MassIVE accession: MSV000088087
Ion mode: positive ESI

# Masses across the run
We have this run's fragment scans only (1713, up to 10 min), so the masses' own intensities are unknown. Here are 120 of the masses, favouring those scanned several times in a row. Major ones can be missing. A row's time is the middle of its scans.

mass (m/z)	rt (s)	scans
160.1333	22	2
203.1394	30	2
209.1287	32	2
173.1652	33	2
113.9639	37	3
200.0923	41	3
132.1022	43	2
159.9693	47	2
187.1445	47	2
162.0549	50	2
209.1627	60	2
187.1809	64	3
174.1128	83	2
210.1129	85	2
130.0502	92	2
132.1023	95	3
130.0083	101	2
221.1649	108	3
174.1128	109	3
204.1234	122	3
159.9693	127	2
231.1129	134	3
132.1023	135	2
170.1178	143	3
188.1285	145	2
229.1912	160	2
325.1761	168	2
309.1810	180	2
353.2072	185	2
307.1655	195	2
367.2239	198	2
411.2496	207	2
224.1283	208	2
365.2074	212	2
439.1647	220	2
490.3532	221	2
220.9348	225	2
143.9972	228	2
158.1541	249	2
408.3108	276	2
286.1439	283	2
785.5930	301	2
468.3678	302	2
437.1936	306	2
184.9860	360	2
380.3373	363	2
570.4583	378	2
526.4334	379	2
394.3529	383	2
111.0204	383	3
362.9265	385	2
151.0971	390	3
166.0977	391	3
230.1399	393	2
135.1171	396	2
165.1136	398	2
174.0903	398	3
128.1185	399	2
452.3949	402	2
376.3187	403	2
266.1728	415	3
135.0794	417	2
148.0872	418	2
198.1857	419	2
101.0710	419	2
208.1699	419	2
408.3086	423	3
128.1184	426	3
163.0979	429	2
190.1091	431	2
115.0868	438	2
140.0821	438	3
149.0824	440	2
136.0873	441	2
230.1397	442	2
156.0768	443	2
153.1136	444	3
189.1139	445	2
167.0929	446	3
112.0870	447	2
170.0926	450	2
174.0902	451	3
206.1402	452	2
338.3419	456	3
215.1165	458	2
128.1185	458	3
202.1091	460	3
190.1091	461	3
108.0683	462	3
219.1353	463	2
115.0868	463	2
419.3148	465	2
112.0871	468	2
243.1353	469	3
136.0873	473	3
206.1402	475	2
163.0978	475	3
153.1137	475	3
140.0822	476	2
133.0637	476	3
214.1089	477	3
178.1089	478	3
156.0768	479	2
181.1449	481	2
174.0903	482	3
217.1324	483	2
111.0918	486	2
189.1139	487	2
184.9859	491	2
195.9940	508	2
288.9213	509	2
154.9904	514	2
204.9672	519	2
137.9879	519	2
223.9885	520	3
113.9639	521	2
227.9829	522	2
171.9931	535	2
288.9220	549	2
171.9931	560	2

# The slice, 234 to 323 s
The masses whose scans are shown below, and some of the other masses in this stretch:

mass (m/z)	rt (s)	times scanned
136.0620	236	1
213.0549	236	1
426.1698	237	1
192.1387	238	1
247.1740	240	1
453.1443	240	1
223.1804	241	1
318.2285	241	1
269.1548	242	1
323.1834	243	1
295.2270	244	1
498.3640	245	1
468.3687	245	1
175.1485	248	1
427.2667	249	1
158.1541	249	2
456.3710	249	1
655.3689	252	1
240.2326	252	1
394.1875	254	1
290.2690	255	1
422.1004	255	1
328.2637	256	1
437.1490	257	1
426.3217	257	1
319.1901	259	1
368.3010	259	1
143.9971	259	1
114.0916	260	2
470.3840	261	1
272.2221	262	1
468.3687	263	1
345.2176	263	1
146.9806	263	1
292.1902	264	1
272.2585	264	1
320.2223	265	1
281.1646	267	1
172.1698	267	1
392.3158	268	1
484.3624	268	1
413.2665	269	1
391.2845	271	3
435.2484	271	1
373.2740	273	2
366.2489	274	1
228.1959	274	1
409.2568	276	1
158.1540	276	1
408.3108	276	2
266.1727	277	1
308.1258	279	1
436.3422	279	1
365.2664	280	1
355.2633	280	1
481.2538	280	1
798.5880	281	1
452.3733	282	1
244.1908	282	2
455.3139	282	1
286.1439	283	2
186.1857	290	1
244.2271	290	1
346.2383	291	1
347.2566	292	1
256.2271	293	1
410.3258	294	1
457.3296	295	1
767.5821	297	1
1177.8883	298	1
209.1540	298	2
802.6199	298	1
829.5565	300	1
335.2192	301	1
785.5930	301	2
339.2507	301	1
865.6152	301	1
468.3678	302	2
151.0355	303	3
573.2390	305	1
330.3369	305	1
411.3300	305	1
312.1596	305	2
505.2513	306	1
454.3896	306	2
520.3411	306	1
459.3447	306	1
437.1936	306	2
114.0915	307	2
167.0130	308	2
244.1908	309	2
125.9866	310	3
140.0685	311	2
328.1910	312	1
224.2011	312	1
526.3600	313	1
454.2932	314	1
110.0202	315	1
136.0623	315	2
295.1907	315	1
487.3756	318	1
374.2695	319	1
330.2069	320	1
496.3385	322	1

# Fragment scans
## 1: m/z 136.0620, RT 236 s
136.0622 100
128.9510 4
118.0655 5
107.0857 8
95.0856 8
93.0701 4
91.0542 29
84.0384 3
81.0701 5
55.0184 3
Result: Ion formula probably C5H6N5+.

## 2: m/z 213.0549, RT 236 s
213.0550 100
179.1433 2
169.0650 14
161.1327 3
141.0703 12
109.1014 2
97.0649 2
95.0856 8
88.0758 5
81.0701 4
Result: Likely urolithin B, O=c1oc2cc(O)ccc2c2ccccc12 or a close isomer (C13H8O3, [M+H]+).

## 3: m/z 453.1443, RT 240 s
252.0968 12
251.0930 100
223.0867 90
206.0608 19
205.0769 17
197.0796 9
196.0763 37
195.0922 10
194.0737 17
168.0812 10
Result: Ion C22H22ClN6O3+, likely [M+H]+ of C22H21ClN6O3; structure open. Confidence 0.91. Likely class: Benzene and substituted derivatives.
Fragment ions:
168.0812 C12H10N+
194.0737 C11H13ClN+
195.0922 C13H11N2+
196.0763 C13H10NO+
205.0769 C14H9N2+
206.0608 C14H8NO+
223.0867 C14H11N2O+
251.0930 C14H11N4O+
Chance of each structure for C22H21ClN6O3 [M+H]+:
CCCCc1nc(Cl)c(C(=O)O)n1Cc1ccc(-c2ccccc2-c2nn[nH]n2)c(O)c1 (in silico) 0.09
CCCCc1nc(Cl)c(C(=O)O)n1Cc1ccc(-c2ccc(O)cc2-c2nn[nH]n2)cc1 0.08
CCCCc1nc(Cl)c(C(=O)O)n1Cc1ccc(-c2cc(O)ccc2-c2nn[nH]n2)cc1 (in silico) 0.04
other 0.79

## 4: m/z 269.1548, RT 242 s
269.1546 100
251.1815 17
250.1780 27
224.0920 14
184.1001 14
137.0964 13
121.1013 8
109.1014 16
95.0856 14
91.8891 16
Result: Small ions: 137.0964 C9H13O+, 121.1013 C9H13+, 109.1014 C8H13+, 95.0856 C7H11+.

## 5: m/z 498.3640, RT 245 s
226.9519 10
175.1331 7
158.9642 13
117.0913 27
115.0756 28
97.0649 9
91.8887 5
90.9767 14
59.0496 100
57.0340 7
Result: Ion C24H52NO9+, likely [M+NH4]+ of C24H48O9; structure open. Confidence 0.85. Likely class: Organooxygen compounds.
Fragment ions:
57.0340 C3H5O+
59.0496 C3H7O+
97.0649 C6H9O+
115.0756 C6H11O2+
117.0913 C6H13O2+
175.1331 C9H19O3+

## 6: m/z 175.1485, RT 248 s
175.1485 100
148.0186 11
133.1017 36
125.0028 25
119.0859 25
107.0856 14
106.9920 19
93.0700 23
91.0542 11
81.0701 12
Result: Precursor loses C3H6 to 133.1017, C4H8 to 119.0859, C5H8 to 107.0856. Small ions: 133.1017 C10H13+, 119.0859 C9H11+, 107.0856 C8H11+, 93.0700 C7H9+, 91.0542 C7H7+, 81.0701 C6H9+. Commonly read as 91.0542 (benzyl or tropylium), though other structures fit.

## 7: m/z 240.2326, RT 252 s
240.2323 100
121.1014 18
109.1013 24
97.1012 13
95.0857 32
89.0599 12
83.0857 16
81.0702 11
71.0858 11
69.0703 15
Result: Ion formula probably C15H30NO+. Confidence 0.75.
Fragment ions:
69.0703 C5H9+
71.0858 C5H11+
81.0702 C6H9+
83.0857 C6H11+
95.0857 C7H11+
97.1012 C7H13+
109.1013 C8H13+
121.1014 C9H13+
240.2323 C15H30NO+ precursor

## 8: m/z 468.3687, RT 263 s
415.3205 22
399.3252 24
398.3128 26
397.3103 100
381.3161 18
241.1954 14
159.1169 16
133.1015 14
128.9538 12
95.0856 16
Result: C27H46O5, [M+NH4]+: trihydroxycholestanoic acid or an isomer (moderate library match). CC(CCCC(C)C1CCC2C3C(O)CC4CC(O)CCC4(C)C3CC(O)C12C)C(=O)O.
Fragment ions:
95.0856 C7H11+
133.1015 C10H13+
159.1169 C12H15+
241.1954 C18H25+
397.3103 C27H41O2+
415.3205 C27H43O3+ (loss of 2 H2O + NH3)

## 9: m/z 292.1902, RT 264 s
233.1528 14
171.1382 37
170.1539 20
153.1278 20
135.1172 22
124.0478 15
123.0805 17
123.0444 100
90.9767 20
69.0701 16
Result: [M+H]+ of C17H25NO3; best candidate, uncertain: N-[(3,4-dihydroxyphenyl)methyl]-8-methylnon-6-enamide, CC(C)C=CCCCCC(=O)NCc1ccc(O)c(O)c1. Confidence 0.56.
Fragment ions:
69.0701 C5H9+
123.0444 C7H7O2+
123.0805 C8H11O+
135.1172 C10H15+
153.1278 C10H17O+
170.1539 C10H20NO+
171.1382 C10H19O2+
Chance of each structure for C17H25NO3 [M+H]+:
N-[(3,4-dihydroxyphenyl)methyl]-8-methylnon-6-enamide, CC(C)C=CCCCCC(=O)NCc1ccc(O)c(O)c1 0.56
other 0.44

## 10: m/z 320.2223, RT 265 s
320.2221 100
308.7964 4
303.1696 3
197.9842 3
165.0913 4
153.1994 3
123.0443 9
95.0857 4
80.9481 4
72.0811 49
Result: Ion formula probably C19H30NO3+. Confidence 0.89.
Fragment ions:
72.0811 C4H10N+
95.0857 C7H11+
123.0443 C7H7O2+
165.0913 C10H13O2+
320.2221 C19H30NO3+ precursor

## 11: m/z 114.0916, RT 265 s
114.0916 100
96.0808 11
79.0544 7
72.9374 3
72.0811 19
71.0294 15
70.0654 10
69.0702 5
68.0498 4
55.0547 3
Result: The ion is C6H12NO+. Confidence 1.00.
Fragment ions:
55.0547 C4H7+ (loss of C2H5NO)
68.0498 C4H6N+ (loss of C2H6O)
69.0702 C5H9+ (loss of CH3NO)
70.0654 C4H8N+ (loss of C2H4O)
72.0811 C4H10N+ (loss of C2H2O)
79.0544 C6H7+ (loss of H2O + NH3)
96.0808 C6H10N+ (loss of H2O)
114.0916 C6H12NO+ precursor

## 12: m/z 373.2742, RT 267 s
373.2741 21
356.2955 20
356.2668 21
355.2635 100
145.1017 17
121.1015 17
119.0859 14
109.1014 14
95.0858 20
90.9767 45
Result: The ion is C24H37O3+. Confidence 1.00. Likely class: Steroids and steroid derivatives. Possibly formed in the source.
Fragment ions:
95.0858 C7H11+
109.1014 C8H13+
119.0859 C9H11+
121.1015 C9H13+
145.1017 C11H13+
355.2635 C24H35O2+ (loss of H2O)
373.2741 C24H37O3+ precursor

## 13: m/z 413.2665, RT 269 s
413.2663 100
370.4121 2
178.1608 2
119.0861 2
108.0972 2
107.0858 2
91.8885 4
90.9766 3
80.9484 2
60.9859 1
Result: Ion formula probably C24H38NaO4+. This scan alone may not settle the call.

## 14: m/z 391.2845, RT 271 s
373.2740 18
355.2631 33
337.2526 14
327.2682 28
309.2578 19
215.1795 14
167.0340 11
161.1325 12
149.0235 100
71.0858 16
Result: The ion is C24H39O4+. Confidence 1.00. Likely class: Steroids and steroid derivatives.
Fragment ions:
71.0858 C5H11+
149.0235 C8H5O3+
161.1325 C12H17+
167.0340 C8H7O4+
215.1795 C16H23+
309.2578 C23H33+
327.2682 C23H35O+ (loss of CH2O2 + H2O)
337.2526 C24H33O+ (loss of 3 H2O)
355.2631 C24H35O2+ (loss of 2 H2O)
373.2740 C24H37O3+ (loss of H2O)

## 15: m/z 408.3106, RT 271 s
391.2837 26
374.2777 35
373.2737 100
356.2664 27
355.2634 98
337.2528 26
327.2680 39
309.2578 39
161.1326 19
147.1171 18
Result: The ion is C24H42NO4+. Confidence 1.00. Likely class: Steroids and steroid derivatives.
Fragment ions:
147.1171 C11H15+
161.1326 C12H17+
309.2578 C23H33+
327.2680 C23H35O+
337.2528 C24H33O+
355.2634 C24H35O2+ (loss of 2 H2O + NH3)
373.2737 C24H37O3+ (loss of H2O + NH3)
391.2837 C24H39O4+ (loss of NH3)

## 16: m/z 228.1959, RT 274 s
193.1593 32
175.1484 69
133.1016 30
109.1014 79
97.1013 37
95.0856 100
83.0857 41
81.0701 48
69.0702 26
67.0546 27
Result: The ion is C13H26NO2+. Confidence 1.00.
Fragment ions:
67.0546 C5H7+
69.0702 C5H9+
81.0701 C6H9+
83.0857 C6H11+
95.0856 C7H11+
97.1013 C7H13+
109.1014 C8H13+
133.1016 C10H13+
175.1484 C13H19+ (loss of 2 H2O + NH3)
193.1593 C13H21O+ (loss of H2O + NH3)

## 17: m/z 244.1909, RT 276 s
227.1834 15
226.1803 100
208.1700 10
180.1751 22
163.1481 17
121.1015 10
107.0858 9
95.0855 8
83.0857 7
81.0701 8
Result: Ion C13H26NO3+, likely [M+H]+ of C13H25NO3; structure open. Confidence 0.95.
Fragment ions:
81.0701 C6H9+
83.0857 C6H11+
95.0855 C7H11+
107.0858 C8H11+
121.1015 C9H13+
163.1481 C12H19+
180.1751 C12H22N+ (loss of CH2O2 + H2O)
208.1700 C13H22NO+ (loss of 2 H2O)
226.1803 C13H24NO2+ (loss of H2O)
Chance of each structure for C13H25NO3 [M+H]+:
13-amino-13-oxotridecanoic acid, NC(=O)CCCCCCCCCCCC(=O)O (in silico) 0.21
other 0.79

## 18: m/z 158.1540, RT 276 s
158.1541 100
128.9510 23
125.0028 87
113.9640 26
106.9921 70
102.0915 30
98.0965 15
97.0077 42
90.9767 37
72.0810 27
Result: Ion formula probably C9H20NO+. Some main peaks are unassigned, so the spectrum may be mixed.

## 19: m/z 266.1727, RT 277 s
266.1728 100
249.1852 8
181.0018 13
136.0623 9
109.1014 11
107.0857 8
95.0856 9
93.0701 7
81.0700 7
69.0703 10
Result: Ion C13H25NNaO3+, likely [M+Na]+ of C13H25NO3; structure open. This ion alone may not settle the call. Confidence 0.76.
Fragment ions:
69.0703 C5H9+
81.0700 C6H9+
93.0701 C7H9+
95.0856 C7H11+
107.0857 C8H11+
109.1014 C8H13+
266.1728 C13H25NNaO3+ precursor

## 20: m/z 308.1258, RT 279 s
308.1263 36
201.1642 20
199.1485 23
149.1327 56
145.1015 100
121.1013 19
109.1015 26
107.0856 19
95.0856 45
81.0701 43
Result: [M+Na]+ of C17H19NO3, probably Piperine, O=C(C=CC=Cc1ccc2c(c1)OCO2)N1CCCCC1. This ion alone may not settle the call. Confidence 0.84.
Fragment ions:
81.0701 C6H9+
95.0856 C7H11+
107.0856 C8H11+
109.1015 C8H13+
121.1013 C9H13+
145.1015 C11H13+
149.1327 C11H17+
199.1485 C15H19+
308.1263 C17H19NNaO3+ precursor

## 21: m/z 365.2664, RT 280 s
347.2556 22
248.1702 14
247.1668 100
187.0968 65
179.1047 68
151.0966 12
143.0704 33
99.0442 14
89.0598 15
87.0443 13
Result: Ion formula probably C20H38NaO4+. This ion alone may not settle the call. Confidence 0.70.
Fragment ions:
87.0443 C4H7O2+
99.0442 C5H7O2+
143.0704 C7H11O3+
151.0966 C6H15O4+
179.1047 C9H16NaO2+
187.0968 C9H15O4+
247.1668 C14H24NaO2+
347.2556 C20H36NaO3+ (loss of H2O)

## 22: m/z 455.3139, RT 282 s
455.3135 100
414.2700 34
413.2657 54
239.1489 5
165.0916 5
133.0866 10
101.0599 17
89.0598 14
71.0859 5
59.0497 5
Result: Ion formula probably C27H44NaO4+. Confidence 0.58.
Fragment ions:
59.0497 C3H7O+
71.0859 C5H11+
101.0599 C5H9O2+
165.0916 C10H13O2+
413.2657 C24H38NaO4+ (loss of C3H6)
455.3135 C27H44NaO4+ precursor
Chance of each structure for C27H44O4 [M+Na]+:
Cc1c(C)c2c(c(C)c1O)CCC(C)(CCCC(C)CCCC(C)CCCC(=O)O)O2 0.32
CC(C)OC(=O)CCC(C)C1CCC2C3CCC4CC(=O)CCC4(C)C3CC(O)C12C 0.04
other 0.64

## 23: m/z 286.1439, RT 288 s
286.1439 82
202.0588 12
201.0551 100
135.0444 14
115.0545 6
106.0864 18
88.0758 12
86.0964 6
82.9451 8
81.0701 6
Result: Appears at about the same time as scan 20, and the two masses fit one molecule, C17H19NO3, as [M+Na]+ there and [M+H]+ here. C17H19NO3, [M+H]+: Piperine or an isomer (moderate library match). O=C(C=CC=Cc1ccc2c(c1)OCO2)N1CCCCC1.
Fragment ions:
86.0964 C5H12N+
115.0545 C9H7+
135.0444 C8H7O2+
201.0551 C12H9O3+ (loss of C5H11N)
286.1439 C17H20NO3+ precursor

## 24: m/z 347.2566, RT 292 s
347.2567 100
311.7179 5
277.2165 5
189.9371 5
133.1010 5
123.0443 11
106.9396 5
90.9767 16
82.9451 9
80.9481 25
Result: Ion formula probably C20H36NaO3+. This ion alone may not settle the call.

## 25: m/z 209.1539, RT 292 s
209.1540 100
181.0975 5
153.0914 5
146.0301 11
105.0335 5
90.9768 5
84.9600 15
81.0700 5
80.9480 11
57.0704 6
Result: Precursor loses C4H8 to 153.0914. Small ions: 153.0914 C9H13O2+, 81.0700 C6H9+, 57.0704 C4H9+.

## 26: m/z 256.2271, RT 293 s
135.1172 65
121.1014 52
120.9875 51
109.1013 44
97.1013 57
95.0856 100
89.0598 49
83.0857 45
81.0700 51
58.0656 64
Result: Ion formula probably C15H30NO2+. Confidence 0.79.
Fragment ions:
81.0700 C6H9+
83.0857 C6H11+
95.0856 C7H11+
97.1013 C7H13+
109.1013 C8H13+
121.1014 C9H13+
135.1172 C10H15+

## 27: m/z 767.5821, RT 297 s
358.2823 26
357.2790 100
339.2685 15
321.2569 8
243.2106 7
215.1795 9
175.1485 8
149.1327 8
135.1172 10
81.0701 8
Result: Tentatively CC(CCC(=O)OC1CCC2(C)C(CCC3C2CC(O)C2(C)C(C(C)CCC(=O)O)CCC32)C1)C1CCC2C3CCC4CC(O)CCC4(C)C3CC(O)C12C or a related isomer (C48H78O7, [M+H]+). Confidence 0.51.
Fragment ions:
81.0701 C6H9+
135.1172 C10H15+
149.1327 C11H17+
175.1485 C13H19+
215.1795 C16H23+
243.2106 C18H27+
339.2685 C24H35O+
357.2790 C24H37O2+

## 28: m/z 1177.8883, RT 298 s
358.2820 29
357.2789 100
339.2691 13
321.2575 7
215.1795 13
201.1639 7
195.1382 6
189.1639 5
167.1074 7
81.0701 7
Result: Small ions: 167.1074 C10H15O2+, 81.0701 C6H9+.

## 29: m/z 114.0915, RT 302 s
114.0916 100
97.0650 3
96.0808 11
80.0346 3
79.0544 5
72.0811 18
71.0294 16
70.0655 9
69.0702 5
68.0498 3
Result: The ion is C6H12NO+. Confidence 1.00.
Fragment ions:
68.0498 C4H6N+ (loss of C2H6O)
69.0702 C5H9+ (loss of CH3NO)
70.0655 C4H8N+ (loss of C2H4O)
72.0811 C4H10N+ (loss of C2H2O)
79.0544 C6H7+ (loss of H2O + NH3)
96.0808 C6H10N+ (loss of H2O)
97.0650 C6H9O+ (loss of NH3)
114.0916 C6H12NO+ precursor

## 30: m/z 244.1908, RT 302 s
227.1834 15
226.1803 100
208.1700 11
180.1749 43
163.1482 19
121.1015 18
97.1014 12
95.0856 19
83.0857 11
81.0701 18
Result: Ion C13H26NO3+, likely [M+H]+ of C13H25NO3; structure open. Confidence 0.95.
Fragment ions:
81.0701 C6H9+
83.0857 C6H11+
95.0856 C7H11+
97.1014 C7H13+
121.1015 C9H13+
163.1482 C12H19+
180.1749 C12H22N+ (loss of CH2O2 + H2O)
208.1700 C13H22NO+ (loss of 2 H2O)
226.1803 C13H24NO2+ (loss of H2O)
Chance of each structure for C13H25NO3 [M+H]+:
13-amino-13-oxotridecanoic acid, NC(=O)CCCCCCCCCCCC(=O)O (in silico) 0.21
other 0.79

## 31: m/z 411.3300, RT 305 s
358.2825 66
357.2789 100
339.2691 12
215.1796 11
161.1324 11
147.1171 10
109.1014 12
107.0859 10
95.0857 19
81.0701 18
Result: Likely Deoxycholic acid, CC(CCC(=O)O)C1CCC2C3CCC4CC(O)CCC4(C)C3CC(O)C12C or a close isomer (C24H40O4, [M+NH4]+). What was isolated is the M+1 isotope of that ion. Confidence 0.77.

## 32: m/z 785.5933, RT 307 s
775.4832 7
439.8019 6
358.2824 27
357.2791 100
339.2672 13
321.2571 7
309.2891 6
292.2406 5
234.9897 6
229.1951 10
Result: The ion is C48H81O8+. Confidence 0.99.
Fragment ions:
229.1951 C17H25+
321.2571 C24H33+
357.2791 C24H37O2+

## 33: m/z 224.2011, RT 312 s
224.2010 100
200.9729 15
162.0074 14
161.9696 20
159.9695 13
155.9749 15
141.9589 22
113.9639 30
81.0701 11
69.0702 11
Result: Ion formula probably C14H26NO+.

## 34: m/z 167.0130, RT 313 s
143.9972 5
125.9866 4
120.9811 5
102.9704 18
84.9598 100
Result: Likely inorganic or metal-containing ion. Confidence 0.80.

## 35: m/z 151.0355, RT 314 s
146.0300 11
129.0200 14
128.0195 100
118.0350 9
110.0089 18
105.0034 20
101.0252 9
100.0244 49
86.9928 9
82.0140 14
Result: Reads as magnesium adduct ion (MgC5H7N2O2+). Confidence 0.79.

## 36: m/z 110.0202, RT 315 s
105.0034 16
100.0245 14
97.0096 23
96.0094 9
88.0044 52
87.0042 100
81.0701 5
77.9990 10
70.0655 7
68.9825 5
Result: Likely inorganic or metal-containing ion. Confidence 0.91.

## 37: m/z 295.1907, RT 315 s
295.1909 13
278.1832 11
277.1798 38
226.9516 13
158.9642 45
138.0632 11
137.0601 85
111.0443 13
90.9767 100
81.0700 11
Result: The ion is C17H27O4+. Some main peaks are unassigned, so the spectrum may be mixed.

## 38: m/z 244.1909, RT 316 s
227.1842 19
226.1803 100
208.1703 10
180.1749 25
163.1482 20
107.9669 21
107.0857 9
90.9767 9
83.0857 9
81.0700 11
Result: Ion C13H26NO3+, likely [M+H]+ of C13H25NO3; structure open. Confidence 0.94.
Fragment ions:
81.0700 C6H9+
83.0857 C6H11+
107.0857 C8H11+
163.1482 C12H19+
180.1749 C12H22N+ (loss of CH2O2 + H2O)
208.1703 C13H22NO+ (loss of 2 H2O)
226.1803 C13H24NO2+ (loss of H2O)
Chance of each structure for C13H25NO3 [M+H]+:
13-amino-13-oxotridecanoic acid, NC(=O)CCCCCCCCCCCC(=O)O (in silico) 0.13
N-Undecanoylglycine, CCCCCCCCCCC(=O)NCC(=O)O 0.05
other 0.82

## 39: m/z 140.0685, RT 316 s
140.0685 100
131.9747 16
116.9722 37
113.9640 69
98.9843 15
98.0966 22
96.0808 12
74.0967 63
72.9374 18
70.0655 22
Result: Small ions: 70.0655 C4H8N+. Commonly read as 70.0655 (proline immonium), though other structures fit.

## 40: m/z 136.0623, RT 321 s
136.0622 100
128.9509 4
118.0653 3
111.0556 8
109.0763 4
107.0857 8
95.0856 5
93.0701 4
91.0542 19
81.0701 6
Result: Ion formula probably C5H6N5+.

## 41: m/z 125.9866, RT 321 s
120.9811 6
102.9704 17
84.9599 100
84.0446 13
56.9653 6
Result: Reads as calcium adduct ion (CaC3H4NO2+). Confidence 0.65.

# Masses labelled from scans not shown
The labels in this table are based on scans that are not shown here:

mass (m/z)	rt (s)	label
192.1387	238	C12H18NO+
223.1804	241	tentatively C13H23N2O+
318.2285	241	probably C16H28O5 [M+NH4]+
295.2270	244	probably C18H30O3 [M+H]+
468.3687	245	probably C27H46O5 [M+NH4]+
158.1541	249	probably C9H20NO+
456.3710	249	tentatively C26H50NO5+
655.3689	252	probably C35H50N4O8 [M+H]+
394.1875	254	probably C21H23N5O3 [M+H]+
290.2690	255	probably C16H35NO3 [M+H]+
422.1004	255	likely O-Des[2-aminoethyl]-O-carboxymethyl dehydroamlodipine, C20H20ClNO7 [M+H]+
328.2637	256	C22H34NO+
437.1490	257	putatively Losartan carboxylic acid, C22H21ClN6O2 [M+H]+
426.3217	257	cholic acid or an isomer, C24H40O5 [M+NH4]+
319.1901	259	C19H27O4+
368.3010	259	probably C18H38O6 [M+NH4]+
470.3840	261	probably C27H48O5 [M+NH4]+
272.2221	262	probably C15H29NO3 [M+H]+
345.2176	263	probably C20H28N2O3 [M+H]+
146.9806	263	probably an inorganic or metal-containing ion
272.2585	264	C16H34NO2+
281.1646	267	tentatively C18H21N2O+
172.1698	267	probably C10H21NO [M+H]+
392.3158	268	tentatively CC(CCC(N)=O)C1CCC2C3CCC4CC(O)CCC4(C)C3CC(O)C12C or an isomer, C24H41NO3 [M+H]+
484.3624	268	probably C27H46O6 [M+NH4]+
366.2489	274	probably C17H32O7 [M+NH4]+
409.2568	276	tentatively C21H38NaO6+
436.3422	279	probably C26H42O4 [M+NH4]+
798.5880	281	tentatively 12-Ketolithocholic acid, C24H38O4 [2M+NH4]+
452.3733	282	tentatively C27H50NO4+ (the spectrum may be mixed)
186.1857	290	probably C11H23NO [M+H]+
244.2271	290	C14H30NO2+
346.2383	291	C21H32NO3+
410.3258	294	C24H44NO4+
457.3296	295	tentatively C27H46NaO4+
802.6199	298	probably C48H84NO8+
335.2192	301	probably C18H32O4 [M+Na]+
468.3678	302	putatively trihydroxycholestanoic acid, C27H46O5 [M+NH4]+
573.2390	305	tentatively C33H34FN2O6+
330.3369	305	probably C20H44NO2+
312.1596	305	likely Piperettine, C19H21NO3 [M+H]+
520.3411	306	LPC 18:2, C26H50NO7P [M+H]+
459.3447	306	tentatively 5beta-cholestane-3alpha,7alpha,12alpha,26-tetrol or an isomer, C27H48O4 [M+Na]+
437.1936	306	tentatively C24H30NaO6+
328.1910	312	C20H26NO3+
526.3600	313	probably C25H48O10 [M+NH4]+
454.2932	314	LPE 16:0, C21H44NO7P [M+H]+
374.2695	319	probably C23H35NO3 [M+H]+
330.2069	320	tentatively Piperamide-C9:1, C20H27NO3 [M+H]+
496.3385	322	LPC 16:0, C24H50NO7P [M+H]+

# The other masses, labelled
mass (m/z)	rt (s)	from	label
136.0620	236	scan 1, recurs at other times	tentatively C5H6N5+ (perhaps background, or a peak's tail)
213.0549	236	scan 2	likely urolithin B or an isomer, C13H8O3 [M+H]+
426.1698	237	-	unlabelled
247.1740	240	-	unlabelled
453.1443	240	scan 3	probably C22H21ClN6O3 [M+H]+
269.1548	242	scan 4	unlabelled
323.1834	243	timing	probably [M+Na]+ of the molecule that gives 318.2285 (C16H28O5)
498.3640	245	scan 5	probably C24H48O9 [M+NH4]+
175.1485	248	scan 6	unlabelled
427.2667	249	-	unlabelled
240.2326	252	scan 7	tentatively C15H30NO+
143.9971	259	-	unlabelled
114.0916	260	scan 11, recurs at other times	C6H12NO+ (perhaps background, or a peak's tail)
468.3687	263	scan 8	tentatively trihydroxycholestanoic acid or an isomer, C27H46O5 [M+NH4]+
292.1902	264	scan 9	tentatively N-[(3,4-dihydroxyphenyl)methyl]-8-methylnon-6-enamide, C17H25NO3 [M+H]+
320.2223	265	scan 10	tentatively C19H30NO3+
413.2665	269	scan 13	tentatively C24H38NaO4+
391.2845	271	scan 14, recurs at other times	C24H39O4+ (perhaps background, or a peak's tail)
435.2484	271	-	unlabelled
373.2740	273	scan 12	C24H37O3+
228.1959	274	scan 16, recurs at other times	C13H26NO2+ (perhaps background, or a peak's tail)
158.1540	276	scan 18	tentatively C9H20NO+ (the spectrum may be mixed)
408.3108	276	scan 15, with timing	probably [M+NH4]+ of the molecule that gives 798.5880 (tentatively 12-Ketolithocholic acid)
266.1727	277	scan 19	probably C13H25NO3 [M+Na]+
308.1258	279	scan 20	likely Piperine, C17H19NO3 [M+Na]+
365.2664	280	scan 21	tentatively C20H38NaO4+
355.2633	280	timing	probably [M+H-2H2O]+ of the molecule that gives 798.5880 (tentatively 12-Ketolithocholic acid)
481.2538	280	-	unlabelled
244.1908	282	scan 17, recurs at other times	probably C13H25NO3 [M+H]+ (perhaps background, or a peak's tail)
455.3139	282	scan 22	tentatively C27H44NaO4+
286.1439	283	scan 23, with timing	probably [M+H]+ of the molecule that gives 308.1258 (likely Piperine)
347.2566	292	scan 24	tentatively C20H36NaO3+
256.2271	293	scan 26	tentatively C15H30NO2+
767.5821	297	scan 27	tentatively CC(CCC(=O)OC1CCC2(C)C(CCC3C2CC(O)C2(C)C(C(C)CCC(=O)O)CCC32)C1)C1CCC2C3CCC4CC(O)CCC4(C)C3CC(O)C12C or an isomer, C48H78O7 [M+H]+
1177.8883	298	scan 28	unlabelled
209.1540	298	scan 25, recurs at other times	unlabelled (perhaps background, or a peak's tail)
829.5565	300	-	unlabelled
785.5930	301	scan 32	C48H81O8+
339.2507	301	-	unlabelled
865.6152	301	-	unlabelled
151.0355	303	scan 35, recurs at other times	probably a magnesium adduct ion (perhaps background, or a peak's tail)
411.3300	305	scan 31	perhaps an isotope peak of C24H44NO4+
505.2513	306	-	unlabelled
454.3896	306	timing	probably [M+NH4]+ of the molecule that gives 459.3447 (C27H48O4)
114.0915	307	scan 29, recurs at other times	C6H12NO+ (perhaps background, or a peak's tail)
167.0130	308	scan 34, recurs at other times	probably an inorganic or metal-containing ion (perhaps background, or a peak's tail)
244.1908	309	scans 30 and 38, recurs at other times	probably C13H25NO3 [M+H]+ (perhaps background, or a peak's tail)
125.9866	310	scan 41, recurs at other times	probably a calcium adduct ion (perhaps background, or a peak's tail)
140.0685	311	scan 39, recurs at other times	unlabelled (perhaps background, or a peak's tail)
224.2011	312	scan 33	tentatively C14H26NO+
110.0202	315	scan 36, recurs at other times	probably an inorganic or metal-containing ion (perhaps background, or a peak's tail)
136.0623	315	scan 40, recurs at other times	tentatively C5H6N5+ (perhaps background, or a peak's tail)
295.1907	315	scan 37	probably C17H27O4+ (the spectrum may be mixed)
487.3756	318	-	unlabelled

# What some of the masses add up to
- At 241 s, 2 masses probably come from one molecule, C16H28O5: 318.2285 [M+NH4]+ and 323.1834 [M+Na]+.
- At 279 s, 2 masses probably come from one molecule, likely Piperine (C17H19NO3): 308.1258 [M+Na]+ and 286.1439 [M+H]+.
- At 281 s, 3 masses probably come from one molecule, tentatively 12-Ketolithocholic acid (C24H38O4): 798.5880 [2M+NH4]+, 408.3108 [M+NH4]+ and 355.2633 [M+H-2H2O]+.
- At 306 s, 2 masses probably come from one molecule, tentatively 5beta-cholestane-3alpha,7alpha,12alpha,26-tetrol or an isomer (C27H48O4): 459.3447 [M+Na]+ and 454.3896 [M+NH4]+.